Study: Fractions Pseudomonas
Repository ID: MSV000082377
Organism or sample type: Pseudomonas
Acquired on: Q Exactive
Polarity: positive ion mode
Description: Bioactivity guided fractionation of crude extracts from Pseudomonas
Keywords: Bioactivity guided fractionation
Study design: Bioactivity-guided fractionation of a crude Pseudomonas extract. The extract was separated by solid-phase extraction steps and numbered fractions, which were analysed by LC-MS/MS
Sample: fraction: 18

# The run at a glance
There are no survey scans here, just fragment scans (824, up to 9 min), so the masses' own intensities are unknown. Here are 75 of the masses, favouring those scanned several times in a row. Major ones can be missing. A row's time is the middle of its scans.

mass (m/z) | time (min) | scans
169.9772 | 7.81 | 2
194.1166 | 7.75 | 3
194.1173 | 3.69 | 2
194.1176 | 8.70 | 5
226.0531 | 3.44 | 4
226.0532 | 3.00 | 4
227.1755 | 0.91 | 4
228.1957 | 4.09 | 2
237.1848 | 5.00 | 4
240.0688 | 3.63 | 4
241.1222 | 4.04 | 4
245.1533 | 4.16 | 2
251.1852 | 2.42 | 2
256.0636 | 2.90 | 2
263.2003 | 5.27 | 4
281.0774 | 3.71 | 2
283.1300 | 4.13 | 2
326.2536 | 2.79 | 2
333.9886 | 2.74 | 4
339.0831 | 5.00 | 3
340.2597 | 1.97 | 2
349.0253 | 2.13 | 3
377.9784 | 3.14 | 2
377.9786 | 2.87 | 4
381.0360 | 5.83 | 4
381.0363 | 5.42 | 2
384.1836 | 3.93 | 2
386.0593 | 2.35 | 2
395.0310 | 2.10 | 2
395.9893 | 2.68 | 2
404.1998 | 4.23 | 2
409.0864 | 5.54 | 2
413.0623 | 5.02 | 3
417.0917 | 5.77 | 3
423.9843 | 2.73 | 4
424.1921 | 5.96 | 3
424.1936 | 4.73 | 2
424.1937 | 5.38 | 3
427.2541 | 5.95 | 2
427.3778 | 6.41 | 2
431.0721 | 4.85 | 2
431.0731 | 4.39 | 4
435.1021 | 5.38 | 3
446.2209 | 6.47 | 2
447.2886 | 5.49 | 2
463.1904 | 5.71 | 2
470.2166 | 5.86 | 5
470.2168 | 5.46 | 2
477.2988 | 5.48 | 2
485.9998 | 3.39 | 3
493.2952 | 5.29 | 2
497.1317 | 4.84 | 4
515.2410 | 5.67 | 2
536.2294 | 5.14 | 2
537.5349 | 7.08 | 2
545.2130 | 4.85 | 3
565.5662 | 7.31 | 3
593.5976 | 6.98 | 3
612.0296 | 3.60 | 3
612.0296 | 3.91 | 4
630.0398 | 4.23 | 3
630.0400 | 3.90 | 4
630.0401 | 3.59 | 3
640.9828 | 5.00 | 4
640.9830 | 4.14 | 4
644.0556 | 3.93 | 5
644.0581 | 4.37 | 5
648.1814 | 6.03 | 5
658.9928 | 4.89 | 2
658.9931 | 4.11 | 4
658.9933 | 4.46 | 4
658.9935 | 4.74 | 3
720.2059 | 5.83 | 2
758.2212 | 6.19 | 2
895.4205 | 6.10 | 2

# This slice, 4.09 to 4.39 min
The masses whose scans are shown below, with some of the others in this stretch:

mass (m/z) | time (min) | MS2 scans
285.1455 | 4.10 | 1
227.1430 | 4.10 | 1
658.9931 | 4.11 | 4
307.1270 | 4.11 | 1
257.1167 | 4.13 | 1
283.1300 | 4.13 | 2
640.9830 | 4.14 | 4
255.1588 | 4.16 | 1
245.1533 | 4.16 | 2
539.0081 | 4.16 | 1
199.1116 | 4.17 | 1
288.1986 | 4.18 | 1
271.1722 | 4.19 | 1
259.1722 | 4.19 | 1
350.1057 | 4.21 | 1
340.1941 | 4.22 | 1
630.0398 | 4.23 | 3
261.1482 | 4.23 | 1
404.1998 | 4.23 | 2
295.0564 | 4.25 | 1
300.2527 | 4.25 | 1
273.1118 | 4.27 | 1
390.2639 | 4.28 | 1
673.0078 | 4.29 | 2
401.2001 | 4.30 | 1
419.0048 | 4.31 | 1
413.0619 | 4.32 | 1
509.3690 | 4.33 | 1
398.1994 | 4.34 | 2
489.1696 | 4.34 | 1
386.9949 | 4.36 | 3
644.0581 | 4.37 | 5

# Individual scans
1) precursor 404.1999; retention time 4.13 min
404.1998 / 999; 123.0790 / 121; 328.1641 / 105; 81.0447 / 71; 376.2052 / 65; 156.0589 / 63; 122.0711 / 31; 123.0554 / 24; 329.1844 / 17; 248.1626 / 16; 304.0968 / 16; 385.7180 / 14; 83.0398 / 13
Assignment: Candidate ion formulas, none certain: C21H30N3O3S+ 0.71. If right, neutral C21H29N3O3S, [M+H]+. Under C21H30N3O3S+: assigned ions: 376.2052 C20H30N3O2S+, 329.1844 C19H25N2O3+, 328.1641 C18H22N3O3+, 156.0589 C6H10N3S+, 123.0554 C6H7N2O+, 122.0711 C6H8N3+, 81.0447 C4H5N2+. Precursor loses CO to 376.2052.

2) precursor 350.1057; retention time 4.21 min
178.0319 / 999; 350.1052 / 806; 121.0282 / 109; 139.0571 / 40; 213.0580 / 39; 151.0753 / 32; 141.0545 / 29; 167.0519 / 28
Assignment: Formula only (level 4): C17H19NO5S, [M+H]+.
Peak assignments: 121.0282 C7H5O2+ | 178.0319 C9H8NOS+ | 350.1052 C17H20NO5S+ precursor

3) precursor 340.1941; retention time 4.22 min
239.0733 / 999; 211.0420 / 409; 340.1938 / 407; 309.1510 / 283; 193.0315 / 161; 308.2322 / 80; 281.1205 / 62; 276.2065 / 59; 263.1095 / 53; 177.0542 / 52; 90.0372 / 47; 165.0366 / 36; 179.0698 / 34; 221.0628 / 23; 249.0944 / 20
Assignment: Best ion formula, uncertain: C18H30NO3S+.
Peak assignments: 90.0372 C3H8NS+ | 177.0542 C10H9O3+ | 211.0420 C10H11O3S+ | 239.0733 C12H15O3S+ | 263.1095 C15H19O2S+ | 281.1205 C15H21O3S+ | 309.1510 C17H25O3S+ | 340.1938 C18H30NO3S+ precursor

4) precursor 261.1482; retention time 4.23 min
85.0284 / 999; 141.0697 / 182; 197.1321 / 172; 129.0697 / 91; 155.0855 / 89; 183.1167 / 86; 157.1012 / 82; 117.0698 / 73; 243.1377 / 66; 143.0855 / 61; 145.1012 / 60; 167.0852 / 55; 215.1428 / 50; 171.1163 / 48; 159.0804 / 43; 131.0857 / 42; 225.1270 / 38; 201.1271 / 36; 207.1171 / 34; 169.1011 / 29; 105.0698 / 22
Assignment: The ion is C16H21O3+.
Peak assignments: 85.0284 C4H5O2+ | 117.0698 C9H9+ | 129.0697 C10H9+ | 131.0857 C10H11+ | 141.0697 C11H9+ | 143.0855 C11H11+ | 145.1012 C11H13+ | 155.0855 C12H11+ | 157.1012 C12H13+ | 159.0804 C11H11O+ | 167.0852 C13H11+ | 171.1163 C13H15+ | 183.1167 C14H15+ | 197.1321 C15H17+ | 215.1428 C15H19O+ | 243.1377 C16H19O2+

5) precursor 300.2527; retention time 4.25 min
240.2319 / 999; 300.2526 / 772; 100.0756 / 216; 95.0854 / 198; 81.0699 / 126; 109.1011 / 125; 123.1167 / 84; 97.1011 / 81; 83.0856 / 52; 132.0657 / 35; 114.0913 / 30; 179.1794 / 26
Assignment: The ion is C17H34NO3+.
Peak assignments: 81.0699 C6H9+ | 83.0856 C6H11+ | 95.0854 C7H11+ | 97.1011 C7H13+ | 109.1011 C8H13+ | 123.1167 C9H15+ | 240.2319 C15H30NO+ | 300.2526 C17H34NO3+ precursor

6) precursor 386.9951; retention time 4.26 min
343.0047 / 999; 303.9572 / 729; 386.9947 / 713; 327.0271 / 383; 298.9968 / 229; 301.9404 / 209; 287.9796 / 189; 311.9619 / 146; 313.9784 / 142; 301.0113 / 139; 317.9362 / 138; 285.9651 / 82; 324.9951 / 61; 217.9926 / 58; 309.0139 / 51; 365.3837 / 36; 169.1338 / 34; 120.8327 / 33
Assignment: Candidate ion formulas, none certain: C13H11N2O8S2+ 0.80. If right, neutral C13H10N2O8S2, [M+H]+. Under C13H11N2O8S2+: fragment formulas: 343.0047 C12H11N2O6S2+, 327.0271 C12H11N2O7S+, 324.9951 C12H9N2O5S2+, 313.9784 C11H8NO6S2+, 311.9619 C11H6NO6S2+, 303.9572 C9H6NO7S2+, 301.0113 C10H9N2O7S+, 298.9968 C10H7N2O7S+, 287.9796 C9H6NO8S+, 217.9926 C6H4NO8+. Precursor loses CO2 to 343.0047, C2H5NO2 to 311.9619.

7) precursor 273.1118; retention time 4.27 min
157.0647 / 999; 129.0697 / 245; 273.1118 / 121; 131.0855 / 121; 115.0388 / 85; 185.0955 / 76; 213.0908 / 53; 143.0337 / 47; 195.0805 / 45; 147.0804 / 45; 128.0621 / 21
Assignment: The ion is C16H17O4+.
Peak assignments: 115.0388 C5H7O3+ | 129.0697 C10H9+ | 131.0855 C10H11+ | 143.0337 C6H7O4+ | 147.0804 C10H11O+ | 157.0647 C11H9O+ | 185.0955 C13H13O+ | 195.0805 C14H11O+ | 213.0908 C14H13O2+ | 273.1118 C16H17O4+ precursor

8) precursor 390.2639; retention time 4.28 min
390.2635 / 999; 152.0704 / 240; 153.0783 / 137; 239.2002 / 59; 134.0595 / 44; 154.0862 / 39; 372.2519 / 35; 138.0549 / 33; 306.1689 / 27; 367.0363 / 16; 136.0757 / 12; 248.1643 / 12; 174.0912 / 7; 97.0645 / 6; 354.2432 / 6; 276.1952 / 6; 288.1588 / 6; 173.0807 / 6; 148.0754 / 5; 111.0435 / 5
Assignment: The ion is C23H36NO4+.
Peak assignments: 134.0595 C8H8NO+ | 136.0757 C8H10NO+ | 138.0549 C7H8NO2+ | 152.0704 C8H10NO2+ | 153.0783 C8H11NO2+• | 154.0862 C8H12NO2+ | 239.2002 C15H27O2+ | 248.1643 C15H22NO2+ | 306.1689 C17H24NO4+ | 372.2519 C23H34NO3+ | 390.2635 C23H36NO4+ precursor

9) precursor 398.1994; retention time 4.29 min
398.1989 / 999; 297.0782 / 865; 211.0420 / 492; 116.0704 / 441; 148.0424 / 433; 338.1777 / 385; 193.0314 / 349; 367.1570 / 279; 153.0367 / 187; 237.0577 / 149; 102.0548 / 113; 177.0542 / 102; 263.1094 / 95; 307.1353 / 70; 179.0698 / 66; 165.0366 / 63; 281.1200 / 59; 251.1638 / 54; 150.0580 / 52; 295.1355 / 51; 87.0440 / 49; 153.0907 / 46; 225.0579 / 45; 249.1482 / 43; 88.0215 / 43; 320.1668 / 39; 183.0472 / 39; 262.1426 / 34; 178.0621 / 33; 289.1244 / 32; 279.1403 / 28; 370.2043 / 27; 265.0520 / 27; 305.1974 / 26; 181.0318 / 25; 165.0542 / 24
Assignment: Likely formula C20H31NO5S ([M+H]+, ion C20H32NO5S+). Likely class: Carboxylic acids and derivatives.
Peak assignments: 87.0440 C4H7O2+ | 88.0215 C3H6NS+ | 102.0548 C4H8NO2+ | 116.0704 C5H10NO2+ | 148.0424 C5H10NO2S+ | 150.0580 C5H12NO2S+ | 153.0367 C8H9OS+ | 153.0907 C9H13O2+ | 165.0366 C9H9OS+ | 177.0542 C10H9O3+ | 179.0698 C10H11O3+ | 183.0472 C9H11O2S+ | 193.0314 C10H9O2S+ | 211.0420 C10H11O3S+ | 225.0579 C11H13O3S+ | 237.0577 C12H13O3S+ | 249.1482 C15H21O3+ | 251.1638 C15H23O3+ | 263.1094 C15H19O2S+ | 281.1200 C15H21O3S+ | 295.1355 C16H23O3S+ | 297.0782 C14H17O5S+ | 307.1353 C17H23O3S+ | 320.1668 C18H26NO2S+ | 338.1777 C18H28NO3S+ | 367.1570 C19H27O5S+ | 398.1989 C20H32NO5S+ precursor

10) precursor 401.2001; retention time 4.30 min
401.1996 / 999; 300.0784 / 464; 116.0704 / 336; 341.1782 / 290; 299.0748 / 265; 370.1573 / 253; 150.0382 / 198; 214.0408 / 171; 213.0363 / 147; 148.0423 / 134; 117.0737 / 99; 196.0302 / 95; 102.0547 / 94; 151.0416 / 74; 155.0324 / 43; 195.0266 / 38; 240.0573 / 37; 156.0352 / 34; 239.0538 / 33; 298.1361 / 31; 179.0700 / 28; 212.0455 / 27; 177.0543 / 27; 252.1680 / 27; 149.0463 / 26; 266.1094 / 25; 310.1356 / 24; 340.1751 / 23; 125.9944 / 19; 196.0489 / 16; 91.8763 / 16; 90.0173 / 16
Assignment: Precursor loses CH5N to 370.1573, C2H4O2 to 341.1782. Fragments with one fitting formula: 116.0704 C5H10NO2+, 102.0547 C4H8NO2+.

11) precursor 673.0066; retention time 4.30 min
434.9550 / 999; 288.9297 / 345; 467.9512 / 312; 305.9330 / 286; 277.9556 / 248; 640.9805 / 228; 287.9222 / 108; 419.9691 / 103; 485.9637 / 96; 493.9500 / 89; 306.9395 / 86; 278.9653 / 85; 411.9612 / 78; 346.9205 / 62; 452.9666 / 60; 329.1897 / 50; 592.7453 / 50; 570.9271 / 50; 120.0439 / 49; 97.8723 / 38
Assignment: Reads as inorganic or metal-containing ion.

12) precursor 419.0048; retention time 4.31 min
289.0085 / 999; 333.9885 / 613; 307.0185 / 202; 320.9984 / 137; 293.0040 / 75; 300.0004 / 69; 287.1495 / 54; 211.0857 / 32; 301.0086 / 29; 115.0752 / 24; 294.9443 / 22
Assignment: Likely iron adduct ion: FeC17H15O9+.

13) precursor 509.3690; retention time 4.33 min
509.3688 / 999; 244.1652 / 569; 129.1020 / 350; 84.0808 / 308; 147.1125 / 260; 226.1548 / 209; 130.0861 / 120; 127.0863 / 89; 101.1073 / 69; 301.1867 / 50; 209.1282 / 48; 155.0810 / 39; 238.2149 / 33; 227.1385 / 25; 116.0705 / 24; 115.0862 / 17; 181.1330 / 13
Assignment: Best ion formula, uncertain: C27H49N4O5+.
Peak assignments: 84.0808 C5H10N+ | 101.1073 C5H13N2+ | 116.0705 C5H10NO2+ | 127.0863 C6H11N2O+ | 129.1020 C6H13N2O+ | 130.0861 C6H12NO2+ | 147.1125 C6H15N2O2+ | 155.0810 C7H11N2O2+ | 209.1282 C11H17N2O2+ | 226.1548 C11H20N3O2+ | 227.1385 C11H19N2O3+ | 244.1652 C11H22N3O3+ | 301.1867 C13H25N4O4+ | 509.3688 C27H49N4O5+ precursor

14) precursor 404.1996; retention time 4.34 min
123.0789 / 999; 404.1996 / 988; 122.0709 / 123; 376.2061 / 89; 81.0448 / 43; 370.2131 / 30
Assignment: Likely formula C21H29N3O3S ([M+H]+, ion C21H30N3O3S+).
Peak assignments: 81.0448 C4H5N2+ | 122.0709 C6H8N3+ | 123.0789 C6H9N3+• | 376.2061 C20H30N3O2S+ | 404.1996 C21H30N3O3S+ precursor

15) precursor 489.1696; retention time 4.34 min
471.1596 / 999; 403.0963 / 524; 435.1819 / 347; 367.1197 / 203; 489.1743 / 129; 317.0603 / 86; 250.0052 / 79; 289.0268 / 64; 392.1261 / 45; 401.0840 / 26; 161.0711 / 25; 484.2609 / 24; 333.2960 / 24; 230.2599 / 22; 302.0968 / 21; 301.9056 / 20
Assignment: Candidate ion formulas, none certain: C24H27ClFN4O4+ 0.19. Precursor loses H2O to 471.1596.

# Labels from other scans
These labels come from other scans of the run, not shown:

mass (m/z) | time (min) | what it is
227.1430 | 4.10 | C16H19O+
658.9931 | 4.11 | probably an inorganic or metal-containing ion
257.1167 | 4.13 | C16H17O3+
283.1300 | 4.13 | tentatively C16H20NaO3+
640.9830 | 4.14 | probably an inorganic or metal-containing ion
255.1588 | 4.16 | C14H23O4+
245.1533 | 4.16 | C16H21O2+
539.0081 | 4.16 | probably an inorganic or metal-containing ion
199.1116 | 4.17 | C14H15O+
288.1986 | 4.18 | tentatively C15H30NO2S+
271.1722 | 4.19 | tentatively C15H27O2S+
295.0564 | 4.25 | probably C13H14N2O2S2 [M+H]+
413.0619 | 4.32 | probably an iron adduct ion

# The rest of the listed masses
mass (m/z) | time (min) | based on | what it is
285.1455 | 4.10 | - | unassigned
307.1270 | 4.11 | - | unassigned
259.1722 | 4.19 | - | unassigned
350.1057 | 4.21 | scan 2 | probably C17H19NO5S [M+H]+
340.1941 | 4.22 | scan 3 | tentatively C18H30NO3S+
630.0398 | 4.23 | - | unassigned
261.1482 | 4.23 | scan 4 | C16H21O3+
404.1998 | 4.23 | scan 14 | probably C21H29N3O3S [M+H]+
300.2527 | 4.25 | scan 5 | C17H34NO3+
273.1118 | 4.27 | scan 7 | C16H17O4+
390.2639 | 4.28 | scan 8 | C23H36NO4+
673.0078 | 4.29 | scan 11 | probably an inorganic or metal-containing ion
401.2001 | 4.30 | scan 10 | unassigned
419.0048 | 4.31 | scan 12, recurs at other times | probably an iron adduct ion (perhaps background, or a peak's tail)
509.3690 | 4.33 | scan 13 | tentatively C27H49N4O5+
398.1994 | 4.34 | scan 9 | probably C20H31NO5S [M+H]+
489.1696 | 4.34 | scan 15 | unassigned
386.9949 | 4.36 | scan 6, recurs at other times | unassigned (perhaps background, or a peak's tail)
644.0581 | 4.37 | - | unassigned